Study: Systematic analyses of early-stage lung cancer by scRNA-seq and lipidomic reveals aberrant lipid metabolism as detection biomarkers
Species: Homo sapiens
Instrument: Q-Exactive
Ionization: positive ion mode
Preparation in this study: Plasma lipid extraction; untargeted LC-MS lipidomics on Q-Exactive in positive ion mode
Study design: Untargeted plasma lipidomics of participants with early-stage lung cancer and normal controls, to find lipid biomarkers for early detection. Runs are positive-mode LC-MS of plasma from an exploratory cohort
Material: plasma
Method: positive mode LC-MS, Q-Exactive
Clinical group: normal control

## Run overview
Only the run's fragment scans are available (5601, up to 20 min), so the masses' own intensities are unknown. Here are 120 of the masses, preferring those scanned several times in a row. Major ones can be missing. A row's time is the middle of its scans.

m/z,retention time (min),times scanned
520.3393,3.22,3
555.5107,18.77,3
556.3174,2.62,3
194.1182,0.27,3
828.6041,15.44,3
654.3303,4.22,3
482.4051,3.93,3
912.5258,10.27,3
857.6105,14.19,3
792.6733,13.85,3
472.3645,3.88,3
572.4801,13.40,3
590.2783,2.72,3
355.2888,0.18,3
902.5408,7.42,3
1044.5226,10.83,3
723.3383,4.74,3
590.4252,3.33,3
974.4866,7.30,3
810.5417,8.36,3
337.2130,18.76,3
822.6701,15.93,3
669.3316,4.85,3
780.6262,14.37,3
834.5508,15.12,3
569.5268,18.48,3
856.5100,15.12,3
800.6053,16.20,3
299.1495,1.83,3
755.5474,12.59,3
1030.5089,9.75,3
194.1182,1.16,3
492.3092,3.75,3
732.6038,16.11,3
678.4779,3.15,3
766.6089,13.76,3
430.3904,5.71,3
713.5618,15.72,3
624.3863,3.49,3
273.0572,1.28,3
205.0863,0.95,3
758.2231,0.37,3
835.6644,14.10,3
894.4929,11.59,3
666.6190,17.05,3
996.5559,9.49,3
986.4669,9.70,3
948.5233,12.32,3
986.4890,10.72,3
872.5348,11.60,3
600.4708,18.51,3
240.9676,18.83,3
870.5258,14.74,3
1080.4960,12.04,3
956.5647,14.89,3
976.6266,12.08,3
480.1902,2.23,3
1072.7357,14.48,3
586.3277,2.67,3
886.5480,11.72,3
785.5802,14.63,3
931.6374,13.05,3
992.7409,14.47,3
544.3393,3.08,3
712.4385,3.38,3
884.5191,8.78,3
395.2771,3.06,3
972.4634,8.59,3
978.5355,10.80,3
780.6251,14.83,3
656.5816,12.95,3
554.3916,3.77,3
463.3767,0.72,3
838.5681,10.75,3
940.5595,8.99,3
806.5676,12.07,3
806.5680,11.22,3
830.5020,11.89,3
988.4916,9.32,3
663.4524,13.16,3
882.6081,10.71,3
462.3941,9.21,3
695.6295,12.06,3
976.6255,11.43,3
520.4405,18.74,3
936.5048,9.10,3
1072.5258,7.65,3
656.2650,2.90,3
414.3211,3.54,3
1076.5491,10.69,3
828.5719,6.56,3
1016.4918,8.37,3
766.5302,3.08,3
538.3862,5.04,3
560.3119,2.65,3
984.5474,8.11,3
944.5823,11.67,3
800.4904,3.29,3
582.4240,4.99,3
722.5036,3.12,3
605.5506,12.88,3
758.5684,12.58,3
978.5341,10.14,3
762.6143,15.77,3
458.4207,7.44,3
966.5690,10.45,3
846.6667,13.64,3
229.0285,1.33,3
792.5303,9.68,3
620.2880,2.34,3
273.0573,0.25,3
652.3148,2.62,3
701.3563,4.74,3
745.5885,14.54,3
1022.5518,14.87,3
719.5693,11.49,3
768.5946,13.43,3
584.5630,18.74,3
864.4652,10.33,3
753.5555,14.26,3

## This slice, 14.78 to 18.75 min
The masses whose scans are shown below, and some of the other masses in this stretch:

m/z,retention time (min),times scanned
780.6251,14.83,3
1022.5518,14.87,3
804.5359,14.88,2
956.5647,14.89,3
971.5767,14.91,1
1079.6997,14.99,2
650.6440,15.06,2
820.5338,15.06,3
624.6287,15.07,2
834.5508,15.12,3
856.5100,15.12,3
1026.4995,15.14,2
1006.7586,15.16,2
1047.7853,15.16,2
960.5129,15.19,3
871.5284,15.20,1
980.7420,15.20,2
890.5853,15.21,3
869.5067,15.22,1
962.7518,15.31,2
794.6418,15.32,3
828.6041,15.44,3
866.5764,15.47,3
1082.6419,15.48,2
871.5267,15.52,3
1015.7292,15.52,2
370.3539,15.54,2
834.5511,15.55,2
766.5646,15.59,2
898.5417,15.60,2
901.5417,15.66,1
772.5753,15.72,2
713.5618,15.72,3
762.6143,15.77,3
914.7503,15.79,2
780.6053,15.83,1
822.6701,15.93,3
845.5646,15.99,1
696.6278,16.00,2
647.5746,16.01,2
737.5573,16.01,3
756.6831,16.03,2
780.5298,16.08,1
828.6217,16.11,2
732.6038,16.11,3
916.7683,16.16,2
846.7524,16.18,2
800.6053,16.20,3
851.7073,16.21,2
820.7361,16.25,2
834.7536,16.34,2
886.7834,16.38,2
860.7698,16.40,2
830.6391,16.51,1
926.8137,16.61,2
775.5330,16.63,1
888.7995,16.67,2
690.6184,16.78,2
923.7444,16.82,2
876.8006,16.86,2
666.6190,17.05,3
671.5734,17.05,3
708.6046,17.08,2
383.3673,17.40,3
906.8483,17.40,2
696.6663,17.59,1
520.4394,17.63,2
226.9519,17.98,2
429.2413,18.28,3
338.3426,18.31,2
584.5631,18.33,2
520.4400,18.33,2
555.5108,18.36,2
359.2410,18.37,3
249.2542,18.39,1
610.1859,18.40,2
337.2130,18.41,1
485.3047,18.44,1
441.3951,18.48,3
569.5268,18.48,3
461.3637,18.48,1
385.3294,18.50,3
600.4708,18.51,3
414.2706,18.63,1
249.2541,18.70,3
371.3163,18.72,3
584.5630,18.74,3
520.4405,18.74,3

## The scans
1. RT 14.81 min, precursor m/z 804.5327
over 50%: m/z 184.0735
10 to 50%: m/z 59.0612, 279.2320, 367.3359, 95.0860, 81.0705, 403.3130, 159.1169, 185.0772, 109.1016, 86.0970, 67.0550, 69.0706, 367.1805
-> Ion formula probably C42H79NO11P+. A better scan would help confirm this.
Peak assignments:
- m/z 67.0550 C5H7+
- m/z 69.0706 C5H9+
- m/z 81.0705 C6H9+
- m/z 86.0970 C5H12N+
- m/z 95.0860 C7H11+
- m/z 109.1016 C8H13+
- m/z 159.1169 C12H15+
- m/z 279.2320 C18H31O2+
- m/z 367.1805 C22H25NO4+•
- m/z 367.3359 C27H43+
Candidates for C42H78NO11P [M+H]+, with the chance of each:
- CCCCC=CCCCCCCCC(=O)OC(COC(=O)CCCCCCC1C(O)CC(O)C1C=CC(O)CCCCC)COP(=O)([O-])OCC[N+](C)(C)C 0.08
- CCCCC=CCCCCCCCC(=O)OCC(COP(=O)([O-])OCC[N+](C)(C)C)OC(=O)CCCCCCC1C(O)CC(O)C1C=CC(O)CCCCC 0.06
- other 0.86

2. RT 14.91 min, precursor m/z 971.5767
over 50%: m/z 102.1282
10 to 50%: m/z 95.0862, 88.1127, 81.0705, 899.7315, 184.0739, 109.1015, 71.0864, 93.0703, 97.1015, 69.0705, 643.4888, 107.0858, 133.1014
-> Low-mass fragments fit 133.1014 C10H13+, 109.1015 C8H13+, 107.0858 C8H11+, 102.1282 C6H16N+, 97.1015 C7H13+, 95.0862 C7H11+, 93.0703 C7H9+, 88.1127 C5H14N+, 81.0705 C6H9+, 71.0864 C5H11+, 69.0705 C5H9+.

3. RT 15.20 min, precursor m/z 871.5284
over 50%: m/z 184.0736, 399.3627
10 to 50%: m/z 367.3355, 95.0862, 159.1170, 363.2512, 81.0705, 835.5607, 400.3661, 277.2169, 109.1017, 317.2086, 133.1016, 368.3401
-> Low-mass fragments fit 159.1170 C12H15+, 133.1016 C10H13+, 109.1017 C8H13+, 95.0862 C7H11+, 81.0705 C6H9+.

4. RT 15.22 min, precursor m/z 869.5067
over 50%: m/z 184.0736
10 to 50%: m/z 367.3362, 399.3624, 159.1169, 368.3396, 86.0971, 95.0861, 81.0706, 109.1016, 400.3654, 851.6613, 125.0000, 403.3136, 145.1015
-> Low-mass fragments fit 145.1015 C11H13+, 109.1016 C8H13+, 95.0861 C7H11+, 86.0971 C5H12N+, 81.0706 C6H9+.

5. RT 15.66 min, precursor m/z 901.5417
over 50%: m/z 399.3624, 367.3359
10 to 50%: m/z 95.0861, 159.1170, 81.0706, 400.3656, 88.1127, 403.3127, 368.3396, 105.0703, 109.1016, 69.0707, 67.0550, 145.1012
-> Low-mass fragments fit 159.1170 C12H15+, 145.1012 C11H13+, 109.1016 C8H13+, 105.0703 C8H9+, 95.0861 C7H11+, 88.1127 C5H14N+, 81.0706 C6H9+, 69.0707 C5H9+, 67.0550 C5H7+.

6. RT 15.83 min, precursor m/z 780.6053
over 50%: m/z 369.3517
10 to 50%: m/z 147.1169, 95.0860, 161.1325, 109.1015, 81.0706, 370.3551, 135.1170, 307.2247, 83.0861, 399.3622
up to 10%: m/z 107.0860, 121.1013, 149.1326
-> Low-mass fragments fit 149.1326 C11H17+, 147.1169 C11H15+, 135.1170 C10H15+, 121.1013 C9H13+, 109.1015 C8H13+, 107.0860 C8H11+, 95.0860 C7H11+, 83.0861 C6H11+, 81.0706 C6H9+.

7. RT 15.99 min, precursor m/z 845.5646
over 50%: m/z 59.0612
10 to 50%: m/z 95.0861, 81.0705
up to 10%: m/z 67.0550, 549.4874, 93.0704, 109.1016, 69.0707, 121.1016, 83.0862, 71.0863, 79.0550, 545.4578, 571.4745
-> Low-mass fragments fit 95.0861 C7H11+, 93.0704 C7H9+, 81.0705 C6H9+, 67.0550 C5H7+, 59.0612 C2H7N2+.

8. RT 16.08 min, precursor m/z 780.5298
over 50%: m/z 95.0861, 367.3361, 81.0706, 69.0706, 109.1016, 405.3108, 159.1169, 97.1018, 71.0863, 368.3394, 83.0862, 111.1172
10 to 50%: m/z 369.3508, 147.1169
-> Low-mass fragments fit 147.1169 C11H15+, 111.1172 C8H15+, 109.1016 C8H13+, 97.1018 C7H13+, 95.0861 C7H11+, 83.0862 C6H11+, 81.0706 C6H9+, 71.0863 C5H11+, 69.0706 C5H9+.

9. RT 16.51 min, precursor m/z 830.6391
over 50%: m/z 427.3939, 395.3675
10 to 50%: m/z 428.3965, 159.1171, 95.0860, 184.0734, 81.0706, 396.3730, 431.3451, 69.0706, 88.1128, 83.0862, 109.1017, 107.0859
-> Low-mass fragments fit 159.1171 C12H15+, 109.1017 C8H13+, 107.0859 C8H11+, 95.0860 C7H11+, 88.1128 C5H14N+, 83.0862 C6H11+, 81.0706 C6H9+, 69.0706 C5H9+.

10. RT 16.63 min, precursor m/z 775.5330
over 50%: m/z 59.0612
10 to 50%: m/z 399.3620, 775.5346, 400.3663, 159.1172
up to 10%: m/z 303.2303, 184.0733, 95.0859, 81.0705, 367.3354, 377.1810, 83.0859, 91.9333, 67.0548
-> Low-mass fragments fit 159.1172 C12H15+, 95.0859 C7H11+, 83.0859 C6H11+, 81.0705 C6H9+, 67.0548 C5H7+, 59.0612 C2H7N2+.

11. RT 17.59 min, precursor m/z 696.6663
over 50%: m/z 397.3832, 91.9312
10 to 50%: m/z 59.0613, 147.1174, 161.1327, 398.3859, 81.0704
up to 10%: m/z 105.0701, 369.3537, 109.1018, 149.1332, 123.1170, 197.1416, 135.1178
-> Likely SE 29:1/18:1, CCCCCCCCC=CCCCCCCCC(=O)OC1CCC2(C)C(=CCC3C2CCC2(C)C(C(C)CCC(CC)C(C)C)CCC32)C1 or a close isomer (C47H82O2, [M+NH4]+). Class: Steroids and steroid derivatives.
Peak assignments:
- m/z 81.0704 C6H9+
- m/z 105.0701 C8H9+
- m/z 109.1018 C8H13+
- m/z 123.1170 C9H15+
- m/z 135.1178 C10H15+
- m/z 147.1174 C11H15+
- m/z 149.1332 C11H17+
- m/z 161.1327 C12H17+
- m/z 369.3537 C27H45+
- m/z 397.3832 C29H49+
Candidates for C47H82O2 [M+NH4]+, with the chance of each:
- SE 29:1/18:1, CCCCCCCCC=CCCCCCCCC(=O)OC1CCC2(C)C(=CCC3C2CCC2(C)C(C(C)CCC(CC)C(C)C)CCC32)C1 0.21
- CCCCCCCCCC=CCCCCCCCC(=O)OC1CCC2(C)C(=CCC3C2CCC2(C)C(C(C)CCC(C)C(C)C)CCC32)C1 0.07
- CCCCCC=CCC=CCCCCCCCC(=O)OC1CCCC2CCC3C4CCC(C(C)CCC(CC)C(C)C)C4(C)CCC3C21C 0.04
- other 0.68

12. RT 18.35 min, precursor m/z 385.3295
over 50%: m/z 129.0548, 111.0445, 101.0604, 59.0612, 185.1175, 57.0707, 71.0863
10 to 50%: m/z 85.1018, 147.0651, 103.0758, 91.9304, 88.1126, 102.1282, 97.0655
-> Ion C23H45O4+, likely [M+H]+ of C23H44O4; structure open. Class: Fatty Acyls.
Peak assignments:
- m/z 57.0707 C4H9+
- m/z 71.0863 C5H11+
- m/z 85.1018 C6H13+
- m/z 97.0655 C6H9O+
- m/z 101.0604 C5H9O2+
- m/z 103.0758 C5H11O2+
- m/z 111.0445 C6H7O2+
- m/z 129.0548 C6H9O3+
- m/z 147.0651 C6H11O4+
- m/z 185.1175 C10H17O3+
Candidates for C23H44O4 [M+H]+, with the chance of each:
- CCCCCCCCCCCCCOC(=O)CCCCC(=O)OCC(C)C (in silico) 0.08
- CCCCCCCCCCCCCOC(=O)CCCCC(=O)OCCCC (in silico) 0.03
- other 0.89

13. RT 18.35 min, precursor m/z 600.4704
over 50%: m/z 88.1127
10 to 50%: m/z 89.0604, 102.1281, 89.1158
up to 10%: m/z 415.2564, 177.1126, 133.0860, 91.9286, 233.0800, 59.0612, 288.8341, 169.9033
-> Ion formula probably C30H66NO10+. This spectrum alone may not be enough to confirm it.
Peak assignments:
- m/z 89.0604 C4H9O2+
- m/z 133.0860 C6H13O3+
- m/z 177.1126 C8H17O4+
- m/z 415.2564 C18H39O10+

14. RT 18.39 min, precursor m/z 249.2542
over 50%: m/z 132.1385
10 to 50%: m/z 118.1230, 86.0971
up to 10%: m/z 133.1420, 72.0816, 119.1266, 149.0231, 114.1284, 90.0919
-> Low-mass fragments fit 132.1385 C7H18NO+, 118.1230 C6H16NO+.

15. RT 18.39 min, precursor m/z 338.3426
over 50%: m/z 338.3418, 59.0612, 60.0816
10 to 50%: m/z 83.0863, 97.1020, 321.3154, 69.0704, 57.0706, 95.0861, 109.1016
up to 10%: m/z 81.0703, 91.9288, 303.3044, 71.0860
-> Ion C22H44NO+, likely [M+H]+ of C22H43NO; structure open.
Peak assignments:
- m/z 57.0706 C4H9+
- m/z 60.0816 C3H10N+
- m/z 69.0704 C5H9+
- m/z 71.0860 C5H11+
- m/z 81.0703 C6H9+
- m/z 83.0863 C6H11+
- m/z 95.0861 C7H11+
- m/z 97.1020 C7H13+
- m/z 109.1016 C8H13+
- m/z 303.3044 C22H39+ (H2O + NH3 lost)
- m/z 321.3154 C22H41O+ (NH3 lost)
- m/z 338.3418 C22H44NO+ (precursor)

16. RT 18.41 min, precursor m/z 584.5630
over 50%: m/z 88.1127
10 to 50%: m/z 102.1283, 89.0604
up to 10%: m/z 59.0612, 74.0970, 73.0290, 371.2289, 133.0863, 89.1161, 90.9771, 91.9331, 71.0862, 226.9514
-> Low-mass fragments fit 102.1283 C6H16N+, 89.0604 C4H9O2+, 88.1127 C5H14N+, 74.0970 C4H12N+. Candidate ion formulas, none certain: C36H74NO4+, score 0.65.

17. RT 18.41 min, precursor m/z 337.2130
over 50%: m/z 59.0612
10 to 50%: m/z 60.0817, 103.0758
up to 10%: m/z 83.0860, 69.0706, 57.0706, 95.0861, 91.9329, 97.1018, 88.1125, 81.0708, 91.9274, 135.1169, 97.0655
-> Candidate ion formulas, none certain: C18H29N2O4+, score 0.55; C19H25N6+, score 0.13. If right, neutral C18H28N2O4, [M+H]+. Assuming C18H29N2O4+: assigned product ions: 103.0758 C5H11O2+, 97.1018 C7H13+, 95.0861 C7H11+, 83.0860 C6H11+, 69.0706 C5H9+, 60.0817 C3H10N+, 59.0612 C2H7N2+, 57.0706 C4H9+.

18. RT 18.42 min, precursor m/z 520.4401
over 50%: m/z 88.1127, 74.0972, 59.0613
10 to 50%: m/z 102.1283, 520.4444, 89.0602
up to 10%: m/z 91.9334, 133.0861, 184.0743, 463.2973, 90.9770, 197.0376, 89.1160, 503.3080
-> Low-mass fragments fit 102.1283 C6H16N+, 89.0602 C4H9O2+, 88.1127 C5H14N+, 74.0972 C4H12N+, 59.0613 C2H7N2+.

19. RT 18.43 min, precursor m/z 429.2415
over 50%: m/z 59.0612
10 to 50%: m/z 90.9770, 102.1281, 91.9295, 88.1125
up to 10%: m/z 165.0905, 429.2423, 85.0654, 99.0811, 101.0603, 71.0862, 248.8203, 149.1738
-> Low-mass fragments fit 102.1281 C6H16N+, 88.1125 C5H14N+, 71.0862 C5H11+, 59.0612 C2H7N2+.

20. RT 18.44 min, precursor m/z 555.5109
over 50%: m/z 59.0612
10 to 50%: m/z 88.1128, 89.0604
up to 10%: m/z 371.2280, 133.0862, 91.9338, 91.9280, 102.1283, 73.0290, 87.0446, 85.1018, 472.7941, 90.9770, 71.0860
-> Candidate ion formulas, none certain: C33H67N2O4+, score 0.72. If right, neutral C33H66N2O4, [M+H]+. Assuming C33H67N2O4+: assigned product ions: 88.1128 C5H14N+, 59.0612 C2H7N2+.

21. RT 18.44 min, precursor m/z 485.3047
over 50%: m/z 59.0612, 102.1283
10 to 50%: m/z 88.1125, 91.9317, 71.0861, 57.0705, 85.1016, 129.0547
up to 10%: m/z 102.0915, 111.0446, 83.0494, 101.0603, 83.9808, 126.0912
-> Low-mass fragments fit 102.1283 C6H16N+, 88.1125 C5H14N+, 85.1016 C6H13+, 71.0861 C5H11+, 59.0612 C2H7N2+, 57.0705 C4H9+. Candidate ion formulas, none certain: C25H45N2O5S+, score 0.36.

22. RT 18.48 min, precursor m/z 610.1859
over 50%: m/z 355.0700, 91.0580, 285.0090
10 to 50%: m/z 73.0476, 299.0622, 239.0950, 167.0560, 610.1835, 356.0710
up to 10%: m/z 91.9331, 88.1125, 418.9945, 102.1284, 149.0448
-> Reads as siloxane background ion.

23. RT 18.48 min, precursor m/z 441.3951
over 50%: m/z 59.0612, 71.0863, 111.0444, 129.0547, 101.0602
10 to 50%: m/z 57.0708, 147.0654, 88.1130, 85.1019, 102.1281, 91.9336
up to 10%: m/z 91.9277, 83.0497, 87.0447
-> Ion C27H53O4+, likely [M+H]+ of C27H52O4; structure open. Class: Fatty Acyls.
Peak assignments:
- m/z 57.0708 C4H9+
- m/z 71.0863 C5H11+
- m/z 83.0497 C5H7O+
- m/z 85.1019 C6H13+
- m/z 87.0447 C4H7O2+
- m/z 101.0602 C5H9O2+
- m/z 111.0444 C6H7O2+
- m/z 129.0547 C6H9O3+
- m/z 147.0654 C6H11O4+
Candidates for C27H52O4 [M+H]+, with the chance of each:
- CCCCCCCCCCCCCOC(=O)CCCCC(=O)OCCCCCCCC (in silico) 0.14
- other 0.86

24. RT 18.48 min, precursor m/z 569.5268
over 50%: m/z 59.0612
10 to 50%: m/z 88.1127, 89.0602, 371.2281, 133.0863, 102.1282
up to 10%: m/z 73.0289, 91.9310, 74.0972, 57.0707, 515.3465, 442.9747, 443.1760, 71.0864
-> Low-mass fragments fit 102.1282 C6H16N+, 89.0602 C4H9O2+, 88.1127 C5H14N+, 73.0289 C3H5O2+, 59.0612 C2H7N2+. Possible markers: 89.0602 (polyethylene glycol unit).

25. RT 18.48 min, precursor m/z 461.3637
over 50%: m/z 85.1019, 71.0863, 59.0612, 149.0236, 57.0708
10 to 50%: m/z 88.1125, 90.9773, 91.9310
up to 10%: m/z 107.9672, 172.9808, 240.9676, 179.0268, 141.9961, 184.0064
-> [M+H]+ of C29H48O4; a weak lead is 2-O-(8-methylnonyl) 1-O-undecyl benzene-1,2-dicarboxylate, CCCCCCCCCCCOC(=O)c1ccccc1C(=O)OCCCCCCCC(C)C or something close to it. A better scan would help confirm this.
Peak assignments:
- m/z 57.0708 C4H9+
- m/z 71.0863 C5H11+
- m/z 85.1019 C6H13+
- m/z 149.0236 C8H5O3+

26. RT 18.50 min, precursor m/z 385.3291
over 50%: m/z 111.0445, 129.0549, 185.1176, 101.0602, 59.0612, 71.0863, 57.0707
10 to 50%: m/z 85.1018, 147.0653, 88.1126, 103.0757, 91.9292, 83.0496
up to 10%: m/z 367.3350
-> Ion C23H45O4+, likely [M+H]+ of C23H44O4; structure open. Class: Fatty Acyls.
Peak assignments:
- m/z 57.0707 C4H9+
- m/z 71.0863 C5H11+
- m/z 83.0496 C5H7O+
- m/z 85.1018 C6H13+
- m/z 101.0602 C5H9O2+
- m/z 103.0757 C5H11O2+
- m/z 111.0445 C6H7O2+
- m/z 129.0549 C6H9O3+
- m/z 147.0653 C6H11O4+
- m/z 185.1176 C10H17O3+
Candidates for C23H44O4 [M+H]+, with the chance of each:
- CCCCCCCCCCCCCOC(=O)CCCCC(=O)OCC(C)C (in silico) 0.08
- CCCCCCCCCCCCCOC(=O)CCCCC(=O)OCCCC (in silico) 0.03
- other 0.89

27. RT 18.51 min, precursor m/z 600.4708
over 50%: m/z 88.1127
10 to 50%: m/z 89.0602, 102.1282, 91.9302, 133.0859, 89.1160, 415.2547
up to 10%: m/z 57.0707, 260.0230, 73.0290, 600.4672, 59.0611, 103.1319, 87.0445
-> Low-mass fragments fit 102.1282 C6H16N+, 89.0602 C4H9O2+, 88.1127 C5H14N+. Possible markers: 89.0602 (polyethylene glycol unit).

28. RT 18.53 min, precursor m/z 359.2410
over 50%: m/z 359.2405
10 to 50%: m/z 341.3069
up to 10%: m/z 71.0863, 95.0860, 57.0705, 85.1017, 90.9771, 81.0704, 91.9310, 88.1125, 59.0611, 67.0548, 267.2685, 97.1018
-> Ion C17H36NaO6+, likely [M+Na]+ of C17H36O6; structure open. Class: Organooxygen compounds. This ion alone may not settle the call.
Peak assignments:
- m/z 57.0705 C4H9+
- m/z 67.0548 C5H7+
- m/z 71.0863 C5H11+
- m/z 81.0704 C6H9+
- m/z 85.1017 C6H13+
- m/z 95.0860 C7H11+
- m/z 97.1018 C7H13+
- m/z 359.2405 C17H36NaO6+ (precursor)

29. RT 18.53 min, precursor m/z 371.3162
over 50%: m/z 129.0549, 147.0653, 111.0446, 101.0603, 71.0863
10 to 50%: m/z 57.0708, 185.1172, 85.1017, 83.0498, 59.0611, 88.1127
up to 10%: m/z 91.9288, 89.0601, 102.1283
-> Likely Di(2-ethylhexyl) adipate, CCCCC(CC)COC(=O)CCCCC(=O)OCC(CC)CCCC or a close isomer (C22H42O4, [M+H]+). Class: Fatty Acyls.
Peak assignments:
- m/z 57.0708 C4H9+
- m/z 71.0863 C5H11+
- m/z 83.0498 C5H7O+
- m/z 85.1017 C6H13+
- m/z 101.0603 C5H9O2+
- m/z 111.0446 C6H7O2+
- m/z 129.0549 C6H9O3+
- m/z 147.0653 C6H11O4+
- m/z 185.1172 C10H17O3+
Candidates for C22H42O4 [M+H]+, with the chance of each:
- Di(2-ethylhexyl) adipate, CCCCC(CC)COC(=O)CCCCC(=O)OCC(CC)CCCC 0.43
- other 0.57

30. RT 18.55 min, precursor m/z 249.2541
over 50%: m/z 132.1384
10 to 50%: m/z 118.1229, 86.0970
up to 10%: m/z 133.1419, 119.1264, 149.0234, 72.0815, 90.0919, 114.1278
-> Low-mass fragments fit 132.1384 C7H18NO+, 118.1229 C6H16NO+.

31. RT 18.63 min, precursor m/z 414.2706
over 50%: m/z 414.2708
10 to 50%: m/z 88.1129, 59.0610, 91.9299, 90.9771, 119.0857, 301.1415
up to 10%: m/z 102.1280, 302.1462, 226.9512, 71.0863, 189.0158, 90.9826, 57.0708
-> Low-mass fragments fit 119.0857 C9H11+, 102.1280 C6H16N+, 88.1129 C5H14N+, 71.0863 C5H11+, 59.0610 C2H7N2+, 57.0708 C4H9+.

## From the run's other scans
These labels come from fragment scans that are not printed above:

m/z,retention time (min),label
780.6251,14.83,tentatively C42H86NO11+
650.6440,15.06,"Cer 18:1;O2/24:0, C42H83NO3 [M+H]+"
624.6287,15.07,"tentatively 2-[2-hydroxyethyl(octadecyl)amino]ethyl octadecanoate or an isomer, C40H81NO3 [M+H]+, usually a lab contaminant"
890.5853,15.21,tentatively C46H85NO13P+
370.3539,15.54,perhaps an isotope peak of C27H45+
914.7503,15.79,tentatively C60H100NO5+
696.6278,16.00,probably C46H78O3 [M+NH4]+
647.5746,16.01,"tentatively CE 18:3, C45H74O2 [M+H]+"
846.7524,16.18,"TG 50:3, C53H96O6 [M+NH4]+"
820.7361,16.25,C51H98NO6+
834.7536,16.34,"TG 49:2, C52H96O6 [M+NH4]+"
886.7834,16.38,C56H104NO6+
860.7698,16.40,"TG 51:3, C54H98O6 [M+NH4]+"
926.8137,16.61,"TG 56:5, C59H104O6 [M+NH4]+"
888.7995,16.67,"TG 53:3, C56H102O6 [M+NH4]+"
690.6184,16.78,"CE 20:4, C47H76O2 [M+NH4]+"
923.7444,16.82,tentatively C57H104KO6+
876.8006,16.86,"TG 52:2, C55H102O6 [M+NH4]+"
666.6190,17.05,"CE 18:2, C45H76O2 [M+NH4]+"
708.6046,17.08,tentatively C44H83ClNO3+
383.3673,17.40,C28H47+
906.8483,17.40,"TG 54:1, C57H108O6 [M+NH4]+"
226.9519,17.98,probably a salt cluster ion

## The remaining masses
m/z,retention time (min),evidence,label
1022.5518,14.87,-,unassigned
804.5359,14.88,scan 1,tentatively C42H79NO11P+
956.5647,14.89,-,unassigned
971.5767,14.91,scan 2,unassigned
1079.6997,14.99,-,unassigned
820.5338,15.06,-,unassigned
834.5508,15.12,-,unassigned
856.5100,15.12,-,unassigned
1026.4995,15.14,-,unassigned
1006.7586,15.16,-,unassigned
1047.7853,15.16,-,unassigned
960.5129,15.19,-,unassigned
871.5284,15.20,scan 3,unassigned
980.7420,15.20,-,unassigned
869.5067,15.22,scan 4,unassigned
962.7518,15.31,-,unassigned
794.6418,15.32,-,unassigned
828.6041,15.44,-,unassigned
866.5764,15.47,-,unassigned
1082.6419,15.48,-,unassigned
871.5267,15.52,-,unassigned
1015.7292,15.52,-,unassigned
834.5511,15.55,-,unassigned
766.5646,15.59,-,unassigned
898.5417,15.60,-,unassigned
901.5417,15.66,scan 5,unassigned
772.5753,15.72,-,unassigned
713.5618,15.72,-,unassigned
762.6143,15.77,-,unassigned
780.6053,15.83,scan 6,unassigned
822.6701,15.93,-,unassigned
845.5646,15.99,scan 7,unassigned
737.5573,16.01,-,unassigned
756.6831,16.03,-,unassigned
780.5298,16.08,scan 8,unassigned
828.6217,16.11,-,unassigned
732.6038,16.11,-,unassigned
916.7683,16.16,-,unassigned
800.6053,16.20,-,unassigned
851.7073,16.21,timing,probably [M+Na]+ of the molecule that gives 846.7524 (TG 50:3)
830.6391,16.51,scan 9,unassigned
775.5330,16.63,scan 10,unassigned
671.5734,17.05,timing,probably [M+Na]+ of the molecule that gives 666.6190 (CE 18:2)
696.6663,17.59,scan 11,"likely SE 29:1/18:1 or an isomer, C47H82O2 [M+NH4]+"
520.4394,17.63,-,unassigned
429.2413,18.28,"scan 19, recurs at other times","unassigned (perhaps background, or a peak's tail)"
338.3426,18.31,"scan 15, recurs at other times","probably C22H43NO [M+H]+ (perhaps background, or a peak's tail)"
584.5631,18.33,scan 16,unassigned
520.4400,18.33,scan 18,unassigned
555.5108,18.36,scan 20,unassigned
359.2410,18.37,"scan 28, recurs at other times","probably C17H36O6 [M+Na]+ (perhaps background, or a peak's tail)"
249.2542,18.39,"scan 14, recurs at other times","unassigned (perhaps background, or a peak's tail)"
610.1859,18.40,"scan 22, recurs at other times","probably a siloxane background ion (perhaps background, or a peak's tail)"
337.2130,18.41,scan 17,unassigned
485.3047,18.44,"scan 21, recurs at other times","unassigned (perhaps background, or a peak's tail)"
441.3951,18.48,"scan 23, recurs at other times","probably C27H52O4 [M+H]+ (perhaps background, or a peak's tail)"
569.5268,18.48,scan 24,unassigned
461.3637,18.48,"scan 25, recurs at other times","tentatively 2-O-(8-methylnonyl) 1-O-undecyl benzene-1,2-dicarboxylate or an isomer, C29H48O4 [M+H]+, usually a lab contaminant (perhaps background, or a peak's tail)"
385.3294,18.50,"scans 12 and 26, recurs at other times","probably C23H44O4 [M+H]+ (perhaps background, or a peak's tail)"
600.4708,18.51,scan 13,tentatively C30H66NO10+
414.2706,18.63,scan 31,unassigned
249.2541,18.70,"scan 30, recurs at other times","unassigned (perhaps background, or a peak's tail)"
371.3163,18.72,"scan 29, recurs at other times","likely Di(2-ethylhexyl) adipate or an isomer, C22H42O4 [M+H]+, usually a lab contaminant (perhaps background, or a peak's tail)"
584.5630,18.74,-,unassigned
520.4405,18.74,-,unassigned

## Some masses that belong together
- At 16.18 min, 2 masses probably come from one molecule, TG 50:3 (C53H96O6): 846.7524 [M+NH4]+ and 851.7073 [M+Na]+.
- At 17.05 min, 2 masses probably come from one molecule, CE 18:2 (C45H76O2): 666.6190 [M+NH4]+ and 671.5734 [M+Na]+.